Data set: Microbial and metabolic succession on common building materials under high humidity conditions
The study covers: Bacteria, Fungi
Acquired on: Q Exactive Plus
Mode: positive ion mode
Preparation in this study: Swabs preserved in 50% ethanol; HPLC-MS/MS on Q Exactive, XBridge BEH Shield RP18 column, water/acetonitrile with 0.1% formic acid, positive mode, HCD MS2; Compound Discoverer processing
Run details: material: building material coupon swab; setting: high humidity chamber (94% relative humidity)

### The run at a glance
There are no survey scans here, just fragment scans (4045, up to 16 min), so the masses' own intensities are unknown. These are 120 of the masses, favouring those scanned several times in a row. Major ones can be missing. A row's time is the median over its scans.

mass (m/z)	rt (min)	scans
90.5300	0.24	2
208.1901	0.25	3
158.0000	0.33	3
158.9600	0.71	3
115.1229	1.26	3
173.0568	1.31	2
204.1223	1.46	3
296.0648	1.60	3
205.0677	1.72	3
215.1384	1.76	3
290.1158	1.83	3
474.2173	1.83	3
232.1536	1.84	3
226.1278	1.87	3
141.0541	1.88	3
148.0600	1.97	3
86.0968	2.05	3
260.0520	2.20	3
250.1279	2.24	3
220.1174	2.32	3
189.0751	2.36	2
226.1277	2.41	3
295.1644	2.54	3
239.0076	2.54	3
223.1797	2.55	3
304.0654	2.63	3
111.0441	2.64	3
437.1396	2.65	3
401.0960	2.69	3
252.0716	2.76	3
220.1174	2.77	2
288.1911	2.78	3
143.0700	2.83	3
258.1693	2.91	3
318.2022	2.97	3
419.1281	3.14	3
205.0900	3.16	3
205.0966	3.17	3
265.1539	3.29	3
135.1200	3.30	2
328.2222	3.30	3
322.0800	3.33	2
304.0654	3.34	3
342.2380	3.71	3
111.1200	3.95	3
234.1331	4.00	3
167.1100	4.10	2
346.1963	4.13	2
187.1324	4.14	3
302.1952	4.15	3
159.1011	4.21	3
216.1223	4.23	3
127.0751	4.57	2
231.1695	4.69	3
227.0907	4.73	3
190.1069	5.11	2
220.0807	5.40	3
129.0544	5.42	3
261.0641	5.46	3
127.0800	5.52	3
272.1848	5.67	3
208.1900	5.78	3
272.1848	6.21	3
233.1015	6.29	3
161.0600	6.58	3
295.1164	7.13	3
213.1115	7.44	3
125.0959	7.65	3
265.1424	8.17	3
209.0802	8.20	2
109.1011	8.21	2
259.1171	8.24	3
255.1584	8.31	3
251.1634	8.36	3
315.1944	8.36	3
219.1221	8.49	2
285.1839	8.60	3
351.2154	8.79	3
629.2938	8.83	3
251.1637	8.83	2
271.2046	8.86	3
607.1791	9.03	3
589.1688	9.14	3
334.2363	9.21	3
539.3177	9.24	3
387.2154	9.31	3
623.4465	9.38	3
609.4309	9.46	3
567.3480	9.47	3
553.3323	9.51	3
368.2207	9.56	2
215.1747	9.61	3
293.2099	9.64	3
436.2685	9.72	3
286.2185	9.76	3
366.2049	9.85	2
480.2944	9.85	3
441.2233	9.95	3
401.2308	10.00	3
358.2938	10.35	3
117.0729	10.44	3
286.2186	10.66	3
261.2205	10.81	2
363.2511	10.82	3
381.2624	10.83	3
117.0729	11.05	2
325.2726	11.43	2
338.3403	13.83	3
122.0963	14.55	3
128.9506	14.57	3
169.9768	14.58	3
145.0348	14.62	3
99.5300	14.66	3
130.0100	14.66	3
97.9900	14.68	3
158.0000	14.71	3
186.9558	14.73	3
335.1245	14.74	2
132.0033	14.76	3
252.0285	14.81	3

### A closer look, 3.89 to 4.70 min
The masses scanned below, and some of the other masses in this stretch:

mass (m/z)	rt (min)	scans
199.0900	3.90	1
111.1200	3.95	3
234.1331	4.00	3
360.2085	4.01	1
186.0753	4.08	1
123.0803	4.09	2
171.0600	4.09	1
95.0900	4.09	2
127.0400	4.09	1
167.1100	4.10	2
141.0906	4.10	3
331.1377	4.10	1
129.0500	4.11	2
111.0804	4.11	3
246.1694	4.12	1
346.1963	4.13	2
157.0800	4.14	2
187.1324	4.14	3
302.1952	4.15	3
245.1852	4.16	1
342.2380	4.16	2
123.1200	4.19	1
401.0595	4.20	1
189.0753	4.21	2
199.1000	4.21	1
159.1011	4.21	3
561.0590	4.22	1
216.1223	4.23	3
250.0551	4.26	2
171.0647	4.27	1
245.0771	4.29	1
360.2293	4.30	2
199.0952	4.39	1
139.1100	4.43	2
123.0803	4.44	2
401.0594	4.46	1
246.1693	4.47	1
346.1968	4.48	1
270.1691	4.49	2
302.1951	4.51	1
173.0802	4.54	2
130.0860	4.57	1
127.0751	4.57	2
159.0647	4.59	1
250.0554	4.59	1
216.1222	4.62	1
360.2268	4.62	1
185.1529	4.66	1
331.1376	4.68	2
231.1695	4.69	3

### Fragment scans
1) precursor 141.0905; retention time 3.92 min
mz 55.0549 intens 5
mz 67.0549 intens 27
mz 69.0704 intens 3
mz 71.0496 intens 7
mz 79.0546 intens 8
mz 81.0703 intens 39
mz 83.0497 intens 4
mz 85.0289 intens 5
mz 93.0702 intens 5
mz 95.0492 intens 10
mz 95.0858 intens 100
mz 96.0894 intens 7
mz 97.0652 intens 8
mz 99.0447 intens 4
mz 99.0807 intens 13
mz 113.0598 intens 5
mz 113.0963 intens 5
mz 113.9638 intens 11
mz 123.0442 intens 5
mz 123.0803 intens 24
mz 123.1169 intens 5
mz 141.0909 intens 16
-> The ion is C8H13O2+. (p = 1.00).
Peak formulas, by exact mass:
m/z 55.0549 C4H7+ (C4H6O2 lost)
m/z 67.0549 C5H7+ (C3H6O2 lost)
m/z 71.0496 C4H7O+ (C4H6O lost)
m/z 79.0546 C6H7+ (C2H6O2 lost)
m/z 81.0703 C6H9+ (C2H4O2 lost)
m/z 83.0497 C5H7O+ (C3H6O lost)
m/z 85.0289 C4H5O2+ (C4H8 lost)
m/z 93.0702 C7H9+ (CH4O2 lost)
m/z 95.0492 C6H7O+ (C2H6O lost)
m/z 95.0858 C7H11+ (CH2O2 lost)
m/z 97.0652 C6H9O+ (C2H4O lost)
m/z 99.0447 C5H7O2+ (C3H6 lost)
m/z 99.0807 C6H11O+ (C2H2O lost)
m/z 113.0598 C6H9O2+ (C2H4 lost)
m/z 113.0963 C7H13O+ (CO lost)
m/z 123.0803 C8H11O+ (H2O lost)
m/z 141.0909 precursor

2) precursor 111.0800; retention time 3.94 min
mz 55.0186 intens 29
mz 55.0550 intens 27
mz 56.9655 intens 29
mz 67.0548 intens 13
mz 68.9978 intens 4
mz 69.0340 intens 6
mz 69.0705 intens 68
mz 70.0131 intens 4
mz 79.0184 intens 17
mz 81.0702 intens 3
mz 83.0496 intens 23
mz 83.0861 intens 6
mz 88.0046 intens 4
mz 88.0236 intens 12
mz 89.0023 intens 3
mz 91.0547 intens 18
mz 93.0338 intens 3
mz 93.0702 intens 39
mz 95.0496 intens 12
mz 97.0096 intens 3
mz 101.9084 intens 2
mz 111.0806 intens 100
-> The ion is C7H11O+. (p = 0.99).
Peak formulas, by exact mass:
m/z 55.0186 C3H3O+ (C4H8 lost)
m/z 55.0550 C4H7+ (C3H4O lost)
m/z 67.0548 C5H7+ (C2H4O lost)
m/z 69.0340 C4H5O+ (C3H6 lost)
m/z 69.0705 C5H9+ (C2H2O lost)
m/z 81.0702 C6H9+ (CH2O lost)
m/z 83.0496 C5H7O+ (C2H4 lost)
m/z 83.0861 C6H11+ (CO lost)
m/z 93.0702 C7H9+ (H2O lost)
m/z 95.0496 C6H7O+ (CH4 lost)
m/z 111.0806 precursor

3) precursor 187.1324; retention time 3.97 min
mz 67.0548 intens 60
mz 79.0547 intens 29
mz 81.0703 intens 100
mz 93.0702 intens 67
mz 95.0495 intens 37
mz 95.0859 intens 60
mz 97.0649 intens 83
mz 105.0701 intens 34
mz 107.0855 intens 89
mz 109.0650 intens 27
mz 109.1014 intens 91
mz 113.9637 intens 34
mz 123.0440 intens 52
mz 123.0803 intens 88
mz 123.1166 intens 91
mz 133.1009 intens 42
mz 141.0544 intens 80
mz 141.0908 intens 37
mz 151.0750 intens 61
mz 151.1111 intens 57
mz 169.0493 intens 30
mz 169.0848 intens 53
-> Likely formula C10H18O3 ([M+H]+, ion C10H19O3+). (p = 0.95).
Peak formulas, by exact mass:
m/z 67.0548 C5H7+
m/z 79.0547 C6H7+
m/z 81.0703 C6H9+
m/z 93.0702 C7H9+
m/z 95.0495 C6H7O+
m/z 95.0859 C7H11+ (C3H8O3 lost)
m/z 97.0649 C6H9O+ (C4H10O2 lost)
m/z 105.0701 C8H9+
m/z 107.0855 C8H11+
m/z 109.0650 C7H9O+
m/z 109.1014 C8H13+ (C2H6O3 lost)
m/z 123.0803 C8H11O+
m/z 123.1166 C9H15+ (CH2O2 + H2O lost)
m/z 133.1009 C10H13+ (3 H2O lost)
m/z 141.0908 C8H13O2+ (C2H6O lost)
m/z 151.1111 C10H15O+ (2 H2O lost)

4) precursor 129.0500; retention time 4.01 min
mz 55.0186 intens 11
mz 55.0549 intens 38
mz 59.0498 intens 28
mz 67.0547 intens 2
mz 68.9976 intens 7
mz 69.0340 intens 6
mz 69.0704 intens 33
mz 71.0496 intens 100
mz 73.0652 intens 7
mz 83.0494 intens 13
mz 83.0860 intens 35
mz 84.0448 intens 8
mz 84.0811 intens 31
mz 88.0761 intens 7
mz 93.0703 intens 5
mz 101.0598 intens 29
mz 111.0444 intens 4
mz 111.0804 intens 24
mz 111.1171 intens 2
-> Small ions: 69.0704 C5H9+, 55.0549 C4H7+. No confident formula. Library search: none.

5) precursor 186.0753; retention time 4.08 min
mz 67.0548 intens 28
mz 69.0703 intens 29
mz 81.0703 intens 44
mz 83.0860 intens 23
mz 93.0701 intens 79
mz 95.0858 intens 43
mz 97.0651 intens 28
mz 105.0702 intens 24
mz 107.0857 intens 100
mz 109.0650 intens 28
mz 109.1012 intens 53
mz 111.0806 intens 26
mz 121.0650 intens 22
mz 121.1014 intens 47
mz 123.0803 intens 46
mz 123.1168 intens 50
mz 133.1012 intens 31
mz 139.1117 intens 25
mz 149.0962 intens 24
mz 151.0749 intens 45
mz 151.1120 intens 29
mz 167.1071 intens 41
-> Tentative composition C8H12NO4+.

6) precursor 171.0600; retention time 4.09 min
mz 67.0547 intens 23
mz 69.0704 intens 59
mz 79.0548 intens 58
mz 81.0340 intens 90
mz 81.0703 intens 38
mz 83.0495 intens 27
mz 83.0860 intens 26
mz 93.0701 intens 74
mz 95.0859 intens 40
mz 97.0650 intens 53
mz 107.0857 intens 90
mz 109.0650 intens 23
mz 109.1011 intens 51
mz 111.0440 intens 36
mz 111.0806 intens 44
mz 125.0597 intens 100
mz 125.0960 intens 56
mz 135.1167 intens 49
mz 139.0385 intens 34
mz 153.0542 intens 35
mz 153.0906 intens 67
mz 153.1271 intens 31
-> Small ions: 111.0806 C7H11O+, 109.0650 C7H9O+, 97.0650 C6H9O+, 95.0859 C7H11+, 93.0701 C7H9+, 83.0860 C6H11+, 83.0495 C5H7O+, 81.0703 C6H9+, 81.0340 C5H5O+, 79.0548 C6H7+, 69.0704 C5H9+, 67.0547 C5H7+. No confident formula. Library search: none.

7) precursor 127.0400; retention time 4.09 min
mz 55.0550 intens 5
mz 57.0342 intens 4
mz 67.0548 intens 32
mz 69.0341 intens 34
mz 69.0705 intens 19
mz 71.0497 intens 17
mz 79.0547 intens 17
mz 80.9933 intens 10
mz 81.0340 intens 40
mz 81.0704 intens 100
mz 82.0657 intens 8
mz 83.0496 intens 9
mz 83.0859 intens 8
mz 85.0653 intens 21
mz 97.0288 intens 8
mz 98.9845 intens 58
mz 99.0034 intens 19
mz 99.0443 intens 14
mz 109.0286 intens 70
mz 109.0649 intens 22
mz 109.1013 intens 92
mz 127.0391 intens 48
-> The ion is C6H7O3+. Much of the strong signal is not assigned to this ion.

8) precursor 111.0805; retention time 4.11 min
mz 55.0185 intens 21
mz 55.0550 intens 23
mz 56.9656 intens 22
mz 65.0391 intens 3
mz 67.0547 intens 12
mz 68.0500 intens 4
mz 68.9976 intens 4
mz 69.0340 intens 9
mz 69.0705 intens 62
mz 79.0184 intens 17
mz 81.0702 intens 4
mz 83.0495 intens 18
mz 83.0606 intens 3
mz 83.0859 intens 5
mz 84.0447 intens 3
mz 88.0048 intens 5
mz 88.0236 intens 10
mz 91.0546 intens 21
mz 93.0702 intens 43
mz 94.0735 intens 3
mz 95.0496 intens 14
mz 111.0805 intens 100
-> The ion is C7H11O+. (p = 0.99).
Peak formulas, by exact mass:
m/z 55.0185 C3H3O+ (C4H8 lost)
m/z 55.0550 C4H7+ (C3H4O lost)
m/z 65.0391 C5H5+ (C2H6O lost)
m/z 67.0547 C5H7+ (C2H4O lost)
m/z 69.0340 C4H5O+ (C3H6 lost)
m/z 69.0705 C5H9+ (C2H2O lost)
m/z 81.0702 C6H9+ (CH2O lost)
m/z 83.0495 C5H7O+ (C2H4 lost)
m/z 83.0859 C6H11+ (CO lost)
m/z 93.0702 C7H9+ (H2O lost)
m/z 95.0496 C6H7O+ (CH4 lost)
m/z 111.0805 precursor

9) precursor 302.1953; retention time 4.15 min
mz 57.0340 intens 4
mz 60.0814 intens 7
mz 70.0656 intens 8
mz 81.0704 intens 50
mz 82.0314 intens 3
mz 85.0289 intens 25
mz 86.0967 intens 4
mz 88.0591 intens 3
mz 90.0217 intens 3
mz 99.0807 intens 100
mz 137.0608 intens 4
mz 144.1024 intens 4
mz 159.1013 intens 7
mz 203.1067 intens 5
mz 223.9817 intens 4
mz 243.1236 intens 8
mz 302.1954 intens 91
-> The ion is C15H28NO5+. (p = 0.99).
Peak formulas, by exact mass:
m/z 60.0814 C3H10N+
m/z 70.0656 C4H8N+
m/z 81.0704 C6H9+
m/z 85.0289 C4H5O2+
m/z 99.0807 C6H11O+
m/z 159.1013 C8H15O3+
m/z 203.1067 C13H15O2+
m/z 243.1236 C12H19O5+ (C3H9N lost)
m/z 302.1954 precursor

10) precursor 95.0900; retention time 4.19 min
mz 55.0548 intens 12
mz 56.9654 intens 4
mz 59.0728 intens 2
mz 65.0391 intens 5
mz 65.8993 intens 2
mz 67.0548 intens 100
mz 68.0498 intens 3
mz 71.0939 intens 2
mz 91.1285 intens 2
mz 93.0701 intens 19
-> No confident formula. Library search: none.

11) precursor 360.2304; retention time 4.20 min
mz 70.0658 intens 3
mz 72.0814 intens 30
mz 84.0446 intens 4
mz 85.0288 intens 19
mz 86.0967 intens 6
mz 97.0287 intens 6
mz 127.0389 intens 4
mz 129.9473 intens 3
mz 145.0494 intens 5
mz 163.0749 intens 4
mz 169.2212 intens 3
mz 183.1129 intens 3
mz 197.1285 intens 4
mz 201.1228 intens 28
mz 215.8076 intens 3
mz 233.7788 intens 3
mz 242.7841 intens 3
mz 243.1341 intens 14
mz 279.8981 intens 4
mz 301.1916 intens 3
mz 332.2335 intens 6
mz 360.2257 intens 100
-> Small ions: 97.0287 C5H5O2+, 86.0967 C5H12N+, 85.0288 C4H5O2+, 84.0446 C4H6NO+, 72.0814 C4H10N+, 70.0658 C4H8N+. No confident formula. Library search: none.

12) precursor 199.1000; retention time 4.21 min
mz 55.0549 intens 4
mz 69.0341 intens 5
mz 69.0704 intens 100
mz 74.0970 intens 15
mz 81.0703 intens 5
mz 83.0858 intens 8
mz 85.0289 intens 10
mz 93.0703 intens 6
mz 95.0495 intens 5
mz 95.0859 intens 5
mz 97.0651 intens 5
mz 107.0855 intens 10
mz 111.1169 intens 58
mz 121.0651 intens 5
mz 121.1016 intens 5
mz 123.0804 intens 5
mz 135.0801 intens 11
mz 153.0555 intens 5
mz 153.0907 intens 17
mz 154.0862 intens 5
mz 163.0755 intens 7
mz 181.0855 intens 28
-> Small ions: 121.1016 C9H13+, 111.1169 C8H15+, 107.0855 C8H11+, 95.0859 C7H11+, 93.0703 C7H9+, 83.0858 C6H11+, 69.0704 C5H9+. No confident formula. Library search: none.

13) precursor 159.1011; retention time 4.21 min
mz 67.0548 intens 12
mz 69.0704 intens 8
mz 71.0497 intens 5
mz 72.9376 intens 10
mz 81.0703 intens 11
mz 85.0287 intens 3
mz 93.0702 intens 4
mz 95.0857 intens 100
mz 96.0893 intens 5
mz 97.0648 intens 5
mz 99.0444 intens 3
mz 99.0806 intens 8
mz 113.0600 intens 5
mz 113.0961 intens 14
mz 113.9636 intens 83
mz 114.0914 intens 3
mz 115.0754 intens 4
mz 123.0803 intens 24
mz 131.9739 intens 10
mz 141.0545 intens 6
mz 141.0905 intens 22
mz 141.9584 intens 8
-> Likely formula C8H14O3 ([M+H]+, ion C8H15O3+). (p = 0.97).
Peak formulas, by exact mass:
m/z 67.0548 C5H7+ (C3H8O3 lost)
m/z 69.0704 C5H9+ (C3H6O3 lost)
m/z 71.0497 C4H7O+ (C4H8O2 lost)
m/z 81.0703 C6H9+ (C2H6O3 lost)
m/z 95.0857 C7H11+ (CH2O2 + H2O lost)
m/z 97.0648 C6H9O+ (C2H6O2 lost)
m/z 99.0806 C6H11O+ (C2H4O2 lost)
m/z 113.0600 C6H9O2+ (C2H6O lost)
m/z 113.0961 C7H13O+ (CH2O2 lost)
m/z 123.0803 C8H11O+ (2 H2O lost)
m/z 141.0905 C8H13O2+ (H2O lost)

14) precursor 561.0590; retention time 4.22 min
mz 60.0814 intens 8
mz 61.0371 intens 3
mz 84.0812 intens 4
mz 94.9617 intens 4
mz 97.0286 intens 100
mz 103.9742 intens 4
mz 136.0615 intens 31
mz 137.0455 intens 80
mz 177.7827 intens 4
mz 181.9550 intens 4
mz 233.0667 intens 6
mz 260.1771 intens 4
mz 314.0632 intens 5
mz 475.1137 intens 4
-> Likely formula C15H22N4O15P2 ([M+H]+, ion C15H23N4O15P2+). (p = 0.76).
Chance of each structure for C15H22N4O15P2 [M+H]+:
O=c1[nH]cnc2c1ncn2C1OC(COP(=O)(O)OP(=O)(O)OCC2OC(O)C(O)C2O)C(O)C1O (0.21)
O=CC(O)C(O)C(O)COP(=O)(O)OP(=O)(O)OCC1OC(n2cnc3c(=O)[nH]cnc32)C(O)C1O (in silico) (0.05)
O=CC(OP(=O)(OCC1OC(n2cnc3c(=O)[nH]cnc32)C(O)C1O)OP(=O)(O)O)C(O)C(O)CO (0.04)
not listed (0.70)
Peak formulas, by exact mass:
m/z 60.0814 C3H10N+
m/z 84.0812 C5H10N+
m/z 97.0286 C5H5O2+

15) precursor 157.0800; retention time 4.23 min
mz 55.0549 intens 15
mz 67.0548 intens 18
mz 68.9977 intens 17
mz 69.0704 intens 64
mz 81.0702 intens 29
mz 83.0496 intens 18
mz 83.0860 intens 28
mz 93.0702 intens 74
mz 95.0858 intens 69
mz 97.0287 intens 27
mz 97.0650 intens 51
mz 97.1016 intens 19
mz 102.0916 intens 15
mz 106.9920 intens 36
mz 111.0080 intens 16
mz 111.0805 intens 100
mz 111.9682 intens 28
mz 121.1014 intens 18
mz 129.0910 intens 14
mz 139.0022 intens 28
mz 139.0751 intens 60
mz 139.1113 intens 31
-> Small ions: 121.1014 C9H13+, 97.1016 C7H13+, 95.0858 C7H11+, 93.0702 C7H9+, 83.0860 C6H11+, 81.0702 C6H9+, 69.0704 C5H9+, 67.0548 C5H7+, 55.0549 C4H7+. No confident formula. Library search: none.

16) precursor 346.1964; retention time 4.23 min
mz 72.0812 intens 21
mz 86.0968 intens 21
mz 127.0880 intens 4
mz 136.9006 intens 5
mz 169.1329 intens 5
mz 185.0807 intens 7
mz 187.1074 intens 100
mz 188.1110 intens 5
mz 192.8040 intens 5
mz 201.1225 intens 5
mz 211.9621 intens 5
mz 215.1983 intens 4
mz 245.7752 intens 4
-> Tentatively Asp-Val-Leu, CC(C)CC(NC(=O)C(NC(=O)C(N)CC(=O)O)C(C)C)C(=O)O or a related isomer (C15H27N3O6, [M+H]+). (p = 0.50).
Chance of each structure for C15H27N3O6 [M+H]+:
Asp-Val-Leu, CC(C)CC(NC(=O)C(NC(=O)C(N)CC(=O)O)C(C)C)C(=O)O (0.29)
Asp-Val-Ile, CCC(C)C(NC(=O)C(NC(=O)C(N)CC(=O)O)C(C)C)C(=O)O (0.12)
not listed (0.59)
Peak formulas, by exact mass:
m/z 72.0812 C4H10N+
m/z 86.0968 C5H12N+
m/z 169.1329 C9H17N2O+
m/z 185.0807 C9H13O4+
m/z 187.1074 C8H15N2O3+
m/z 201.1225 C9H17N2O3+

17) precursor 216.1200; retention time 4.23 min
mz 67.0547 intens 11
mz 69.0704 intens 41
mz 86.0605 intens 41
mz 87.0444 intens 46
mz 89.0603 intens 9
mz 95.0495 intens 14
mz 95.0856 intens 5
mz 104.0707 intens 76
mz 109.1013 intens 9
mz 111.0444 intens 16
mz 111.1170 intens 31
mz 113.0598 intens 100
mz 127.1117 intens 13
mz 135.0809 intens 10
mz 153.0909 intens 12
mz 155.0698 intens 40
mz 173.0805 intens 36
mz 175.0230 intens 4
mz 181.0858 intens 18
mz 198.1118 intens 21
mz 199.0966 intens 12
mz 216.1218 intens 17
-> Small ions: 104.0707 C4H10NO2+, 89.0603 C4H9O2+. Tentative formulas, best first: C8H19NNaO4+, score 0.14. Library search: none.

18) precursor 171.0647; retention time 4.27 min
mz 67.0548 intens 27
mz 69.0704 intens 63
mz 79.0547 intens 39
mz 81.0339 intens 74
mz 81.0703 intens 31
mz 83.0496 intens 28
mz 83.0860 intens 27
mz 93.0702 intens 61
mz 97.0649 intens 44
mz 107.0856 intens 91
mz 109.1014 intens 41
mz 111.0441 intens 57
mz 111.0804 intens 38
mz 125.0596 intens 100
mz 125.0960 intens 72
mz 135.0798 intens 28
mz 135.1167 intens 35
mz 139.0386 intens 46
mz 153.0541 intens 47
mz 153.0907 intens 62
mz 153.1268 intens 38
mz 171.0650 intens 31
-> The ion is C8H11O4+. (p = 1.00).
Peak formulas, by exact mass:
m/z 67.0548 C5H7+
m/z 69.0704 C5H9+
m/z 79.0547 C6H7+ (C2H4O4 lost)
m/z 81.0339 C5H5O+ (C3H6O3 lost)
m/z 81.0703 C6H9+ (C2H2O4 lost)
m/z 83.0496 C5H7O+ (C3H4O3 lost)
m/z 83.0860 C6H11+ (C2O4 lost)
m/z 93.0702 C7H9+ (CH2O4 lost)
m/z 97.0649 C6H9O+ (C2H2O3 lost)
m/z 111.0441 C6H7O2+ (C2H4O2 lost)
m/z 125.0596 C7H9O2+ (CH2O2 lost)
m/z 139.0386 C7H7O3+ (CH4O lost)
m/z 153.0541 C8H9O3+ (H2O lost)
m/z 171.0650 precursor

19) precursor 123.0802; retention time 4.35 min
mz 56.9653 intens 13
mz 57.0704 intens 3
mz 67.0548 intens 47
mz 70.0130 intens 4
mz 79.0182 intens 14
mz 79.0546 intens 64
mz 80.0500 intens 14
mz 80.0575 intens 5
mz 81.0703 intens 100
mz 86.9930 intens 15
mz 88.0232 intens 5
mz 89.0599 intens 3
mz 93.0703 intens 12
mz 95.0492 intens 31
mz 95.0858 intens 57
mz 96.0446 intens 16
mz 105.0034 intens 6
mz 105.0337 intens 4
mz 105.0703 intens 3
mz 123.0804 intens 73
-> The ion is C8H11O+. (p = 1.00).
Peak formulas, by exact mass:
m/z 67.0548 C5H7+ (C3H4O lost)
m/z 79.0182 C5H3O+ (C3H8 lost)
m/z 79.0546 C6H7+ (C2H4O lost)
m/z 81.0703 C6H9+ (C2H2O lost)
m/z 93.0703 C7H9+ (CH2O lost)
m/z 95.0492 C6H7O+ (C2H4 lost)
m/z 95.0858 C7H11+ (CO lost)
m/z 123.0804 precursor

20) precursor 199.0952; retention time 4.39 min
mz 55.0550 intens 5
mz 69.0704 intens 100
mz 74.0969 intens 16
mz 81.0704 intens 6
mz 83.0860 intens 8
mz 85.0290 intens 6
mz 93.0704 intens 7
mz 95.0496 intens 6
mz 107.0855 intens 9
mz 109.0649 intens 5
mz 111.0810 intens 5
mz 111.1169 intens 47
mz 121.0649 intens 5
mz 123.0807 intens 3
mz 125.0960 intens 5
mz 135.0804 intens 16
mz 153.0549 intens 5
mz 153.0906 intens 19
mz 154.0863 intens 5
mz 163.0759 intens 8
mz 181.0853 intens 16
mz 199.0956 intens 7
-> The ion is C10H15O4+. (p = 1.00).
Peak formulas, by exact mass:
m/z 55.0550 C4H7+
m/z 69.0704 C5H9+
m/z 81.0704 C6H9+
m/z 83.0860 C6H11+
m/z 85.0290 C4H5O2+
m/z 93.0704 C7H9+
m/z 95.0496 C6H7O+
m/z 107.0855 C8H11+ (C2H4O4 lost)
m/z 109.0649 C7H9O+ (C3H6O3 lost)
m/z 111.0810 C7H11O+ (C3H4O3 lost)
m/z 111.1169 C8H15+ (C2O4 lost)
m/z 121.0649 C8H9O+ (C2H6O3 lost)
m/z 125.0960 C8H13O+ (C2H2O3 lost)
m/z 135.0804 C9H11O+ (CH2O2 + H2O lost)
m/z 153.0549 C8H9O3+ (C2H6O lost)
m/z 153.0906 C9H13O2+ (CH2O2 lost)
m/z 163.0759 C10H11O2+ (2 H2O lost)
m/z 181.0853 C10H13O3+ (H2O lost)
m/z 199.0956 precursor

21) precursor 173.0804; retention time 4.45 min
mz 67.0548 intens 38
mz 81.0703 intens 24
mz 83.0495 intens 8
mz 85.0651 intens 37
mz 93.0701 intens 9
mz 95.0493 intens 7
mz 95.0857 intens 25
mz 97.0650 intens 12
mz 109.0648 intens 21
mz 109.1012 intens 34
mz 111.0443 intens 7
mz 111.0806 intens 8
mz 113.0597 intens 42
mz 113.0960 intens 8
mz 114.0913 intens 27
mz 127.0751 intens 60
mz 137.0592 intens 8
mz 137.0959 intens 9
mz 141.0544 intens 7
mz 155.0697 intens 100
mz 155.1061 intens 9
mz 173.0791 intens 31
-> The ion is C8H13O4+. (p = 1.00).
Peak formulas, by exact mass:
m/z 67.0548 C5H7+
m/z 81.0703 C6H9+ (C2H4O4 lost)
m/z 83.0495 C5H7O+ (C3H6O3 lost)
m/z 85.0651 C5H9O+ (C3H4O3 lost)
m/z 93.0701 C7H9+ (CH4O4 lost)
m/z 95.0493 C6H7O+ (C2H6O3 lost)
m/z 95.0857 C7H11+ (CH2O4 lost)
m/z 97.0650 C6H9O+ (C2H4O3 lost)
m/z 109.0648 C7H9O+ (CH2O2 + H2O lost)
m/z 111.0443 C6H7O2+ (C2H6O2 lost)
m/z 111.0806 C7H11O+ (CH2O3 lost)
m/z 113.0597 C6H9O2+ (C2H4O2 lost)
m/z 127.0751 C7H11O2+ (CH2O2 lost)
m/z 137.0592 C8H9O2+ (2 H2O lost)
m/z 141.0544 C7H9O3+ (CH4O lost)
m/z 155.0697 C8H11O3+ (H2O lost)
m/z 173.0791 precursor

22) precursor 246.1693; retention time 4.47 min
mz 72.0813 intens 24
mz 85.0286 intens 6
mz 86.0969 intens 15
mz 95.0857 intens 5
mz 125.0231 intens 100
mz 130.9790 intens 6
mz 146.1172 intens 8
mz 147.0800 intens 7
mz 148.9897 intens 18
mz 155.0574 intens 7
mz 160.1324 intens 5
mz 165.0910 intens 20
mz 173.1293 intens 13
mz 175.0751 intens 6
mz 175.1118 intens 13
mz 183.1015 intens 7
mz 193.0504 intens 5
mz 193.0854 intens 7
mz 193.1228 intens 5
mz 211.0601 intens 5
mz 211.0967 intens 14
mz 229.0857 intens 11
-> The ion is C12H24NO4+. (p = 0.94).
Peak formulas, by exact mass:
m/z 72.0813 C4H10N+
m/z 85.0286 C4H5O2+
m/z 86.0969 C5H12N+
m/z 95.0857 C7H11+
m/z 125.0231 C6H5O3+
m/z 146.1172 C7H16NO2+
m/z 147.0800 C10H11O+
m/z 160.1324 C8H18NO2+ (C4H6O2 lost)
m/z 165.0910 C10H13O2+
m/z 175.1118 C12H15O+
m/z 183.1015 C10H15O3+
m/z 193.1228 C12H17O2+ (2 H2O + NH3 lost)

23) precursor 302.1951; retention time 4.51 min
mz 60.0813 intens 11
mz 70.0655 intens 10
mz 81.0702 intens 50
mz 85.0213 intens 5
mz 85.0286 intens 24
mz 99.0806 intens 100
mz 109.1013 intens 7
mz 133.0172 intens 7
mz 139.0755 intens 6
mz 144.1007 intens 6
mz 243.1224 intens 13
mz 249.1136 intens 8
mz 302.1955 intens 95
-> Likely formula C15H27NO5 ([M+H]+, ion C15H28NO5+). (p = 0.72).
Peak formulas, by exact mass:
m/z 60.0813 C3H10N+
m/z 70.0655 C4H8N+
m/z 81.0702 C6H9+
m/z 85.0286 C4H5O2+
m/z 99.0806 C6H11O+
m/z 109.1013 C8H13+
m/z 139.0755 C8H11O2+
m/z 243.1224 C12H19O5+ (C3H9N lost)
m/z 302.1955 precursor

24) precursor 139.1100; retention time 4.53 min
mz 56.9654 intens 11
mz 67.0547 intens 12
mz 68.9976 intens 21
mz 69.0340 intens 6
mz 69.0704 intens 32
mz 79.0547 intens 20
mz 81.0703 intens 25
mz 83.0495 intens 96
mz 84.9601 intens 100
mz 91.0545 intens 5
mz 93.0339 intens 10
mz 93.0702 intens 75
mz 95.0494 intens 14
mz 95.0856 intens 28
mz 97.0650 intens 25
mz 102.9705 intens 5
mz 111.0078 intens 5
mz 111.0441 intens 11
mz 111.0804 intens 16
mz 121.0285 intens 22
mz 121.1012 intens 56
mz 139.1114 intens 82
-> Small ions: 121.1012 C9H13+, 97.0650 C6H9O+, 95.0856 C7H11+, 93.0702 C7H9+, 81.0703 C6H9+, 79.0547 C6H7+, 69.0704 C5H9+, 67.0547 C5H7+. No confident formula. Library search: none.

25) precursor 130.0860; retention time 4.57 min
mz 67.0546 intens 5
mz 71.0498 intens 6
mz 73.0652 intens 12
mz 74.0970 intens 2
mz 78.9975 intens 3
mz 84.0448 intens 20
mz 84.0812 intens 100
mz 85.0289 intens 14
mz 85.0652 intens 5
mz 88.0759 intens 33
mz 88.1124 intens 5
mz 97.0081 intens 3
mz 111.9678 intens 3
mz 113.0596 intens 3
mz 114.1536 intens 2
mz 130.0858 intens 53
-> Likely formula C6H11NO2 ([M+H]+, ion C6H12NO2+). (p = 0.81).
Chance of each structure for C6H11NO2 [M+H]+:
2-iminohexanoic acid, CCCCC(=N)C(=O)O (0.06)
vigabatrin, C=CC(N)CCC(=O)O (0.06)
2-imino-3-methylpentanoic acid, CCC(C)C(=N)C(=O)O (0.05)
not listed (0.83)
Peak formulas, by exact mass:
m/z 67.0546 C5H7+ (CH5NO2 lost)
m/z 71.0498 C4H7O+ (C2H5NO lost)
m/z 73.0652 C4H9O+ (C2H3NO lost)
m/z 84.0448 C4H6NO+ (C2H6O lost)
m/z 84.0812 C5H10N+ (CH2O2 lost)
m/z 85.0289 C4H5O2+ (C2H7N lost)
m/z 85.0652 C5H9O+ (CH3NO lost)
m/z 88.0759 C4H10NO+ (C2H2O lost)
m/z 130.0858 precursor

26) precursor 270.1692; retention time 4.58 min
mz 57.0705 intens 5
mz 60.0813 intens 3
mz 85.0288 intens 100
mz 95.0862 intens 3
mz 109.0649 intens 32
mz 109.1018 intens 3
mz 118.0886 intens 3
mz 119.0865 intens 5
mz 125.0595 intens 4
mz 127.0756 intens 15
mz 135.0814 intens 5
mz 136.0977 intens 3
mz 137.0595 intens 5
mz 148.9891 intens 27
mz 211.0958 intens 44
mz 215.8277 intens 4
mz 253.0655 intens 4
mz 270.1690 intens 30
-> Level 3: CAR 7:2 | C14H23NO4 | [M+H]+.
Peak formulas, by exact mass:
m/z 57.0705 C4H9+
m/z 85.0288 C4H5O2+
m/z 109.0649 C7H9O+
m/z 119.0865 C9H11+
m/z 127.0756 C7H11O2+
m/z 135.0814 C9H11O+
m/z 137.0595 C8H9O2+
m/z 211.0958 C11H15O4+ (C3H9N lost)
m/z 270.1690 precursor

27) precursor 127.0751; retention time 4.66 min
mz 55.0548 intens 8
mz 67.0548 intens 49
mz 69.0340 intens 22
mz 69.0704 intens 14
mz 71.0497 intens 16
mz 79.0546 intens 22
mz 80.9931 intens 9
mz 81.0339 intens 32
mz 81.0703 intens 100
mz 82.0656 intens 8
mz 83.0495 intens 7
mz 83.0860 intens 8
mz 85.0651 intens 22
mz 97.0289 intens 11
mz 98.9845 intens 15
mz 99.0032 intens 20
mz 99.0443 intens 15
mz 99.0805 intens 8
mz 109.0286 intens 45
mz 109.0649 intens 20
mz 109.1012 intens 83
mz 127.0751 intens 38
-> The ion is C7H11O2+. (p = 1.00).
Peak formulas, by exact mass:
m/z 55.0548 C4H7+ (C3H4O2 lost)
m/z 67.0548 C5H7+ (C2H4O2 lost)
m/z 69.0340 C4H5O+ (C3H6O lost)
m/z 69.0704 C5H9+ (C2H2O2 lost)
m/z 71.0497 C4H7O+ (C3H4O lost)
m/z 79.0546 C6H7+ (CH4O2 lost)
m/z 81.0339 C5H5O+ (C2H6O lost)
m/z 81.0703 C6H9+ (CH2O2 lost)
m/z 83.0495 C5H7O+ (C2H4O lost)
m/z 83.0860 C6H11+ (CO2 lost)
m/z 85.0651 C5H9O+ (C2H2O lost)
m/z 97.0289 C5H5O2+ (C2H6 lost)
m/z 99.0443 C5H7O2+ (C2H4 lost)
m/z 99.0805 C6H11O+ (CO lost)
m/z 109.0649 C7H9O+ (H2O lost)
m/z 127.0751 precursor

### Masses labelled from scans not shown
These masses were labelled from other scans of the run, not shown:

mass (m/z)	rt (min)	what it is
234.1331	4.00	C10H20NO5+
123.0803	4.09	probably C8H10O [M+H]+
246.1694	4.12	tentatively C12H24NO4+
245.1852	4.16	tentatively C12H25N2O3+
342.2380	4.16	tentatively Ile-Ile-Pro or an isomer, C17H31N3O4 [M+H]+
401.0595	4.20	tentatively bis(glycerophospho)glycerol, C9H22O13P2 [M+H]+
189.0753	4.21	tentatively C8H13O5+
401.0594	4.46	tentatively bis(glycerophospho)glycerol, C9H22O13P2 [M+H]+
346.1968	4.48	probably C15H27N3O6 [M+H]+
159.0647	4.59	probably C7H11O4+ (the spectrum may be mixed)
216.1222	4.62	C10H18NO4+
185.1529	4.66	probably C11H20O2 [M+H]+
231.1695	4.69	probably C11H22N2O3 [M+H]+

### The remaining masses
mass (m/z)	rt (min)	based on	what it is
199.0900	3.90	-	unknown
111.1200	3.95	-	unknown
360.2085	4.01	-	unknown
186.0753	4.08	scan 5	tentatively C8H12NO4+
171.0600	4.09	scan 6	unknown
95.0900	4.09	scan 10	unknown
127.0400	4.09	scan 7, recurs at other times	probably C6H7O3+ (the spectrum may be mixed) (perhaps background, or a peak's tail)
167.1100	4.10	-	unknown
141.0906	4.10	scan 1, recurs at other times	C8H13O2+ (perhaps background, or a peak's tail)
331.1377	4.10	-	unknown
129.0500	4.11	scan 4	unknown
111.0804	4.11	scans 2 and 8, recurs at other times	C7H11O+ (perhaps background, or a peak's tail)
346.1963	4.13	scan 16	tentatively Asp-Val-Leu or an isomer, C15H27N3O6 [M+H]+
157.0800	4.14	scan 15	unknown
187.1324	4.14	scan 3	probably C10H18O3 [M+H]+
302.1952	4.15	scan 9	C15H28NO5+
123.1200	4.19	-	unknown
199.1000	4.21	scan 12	unknown
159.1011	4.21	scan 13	probably C8H14O3 [M+H]+
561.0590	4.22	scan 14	probably C15H22N4O15P2 [M+H]+
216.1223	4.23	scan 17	unknown
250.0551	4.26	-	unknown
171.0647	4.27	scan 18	C8H11O4+
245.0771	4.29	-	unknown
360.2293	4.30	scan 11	unknown
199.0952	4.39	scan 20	C10H15O4+
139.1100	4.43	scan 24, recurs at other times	unknown (perhaps background, or a peak's tail)
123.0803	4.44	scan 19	C8H11O+
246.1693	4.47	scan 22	C12H24NO4+
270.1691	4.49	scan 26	CAR 7:2, C14H23NO4 [M+H]+
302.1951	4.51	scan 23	probably C15H27NO5 [M+H]+
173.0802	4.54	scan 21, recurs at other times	C8H13O4+ (perhaps background, or a peak's tail)
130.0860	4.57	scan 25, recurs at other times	probably C6H11NO2 [M+H]+ (perhaps background, or a peak's tail)
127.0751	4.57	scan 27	C7H11O2+
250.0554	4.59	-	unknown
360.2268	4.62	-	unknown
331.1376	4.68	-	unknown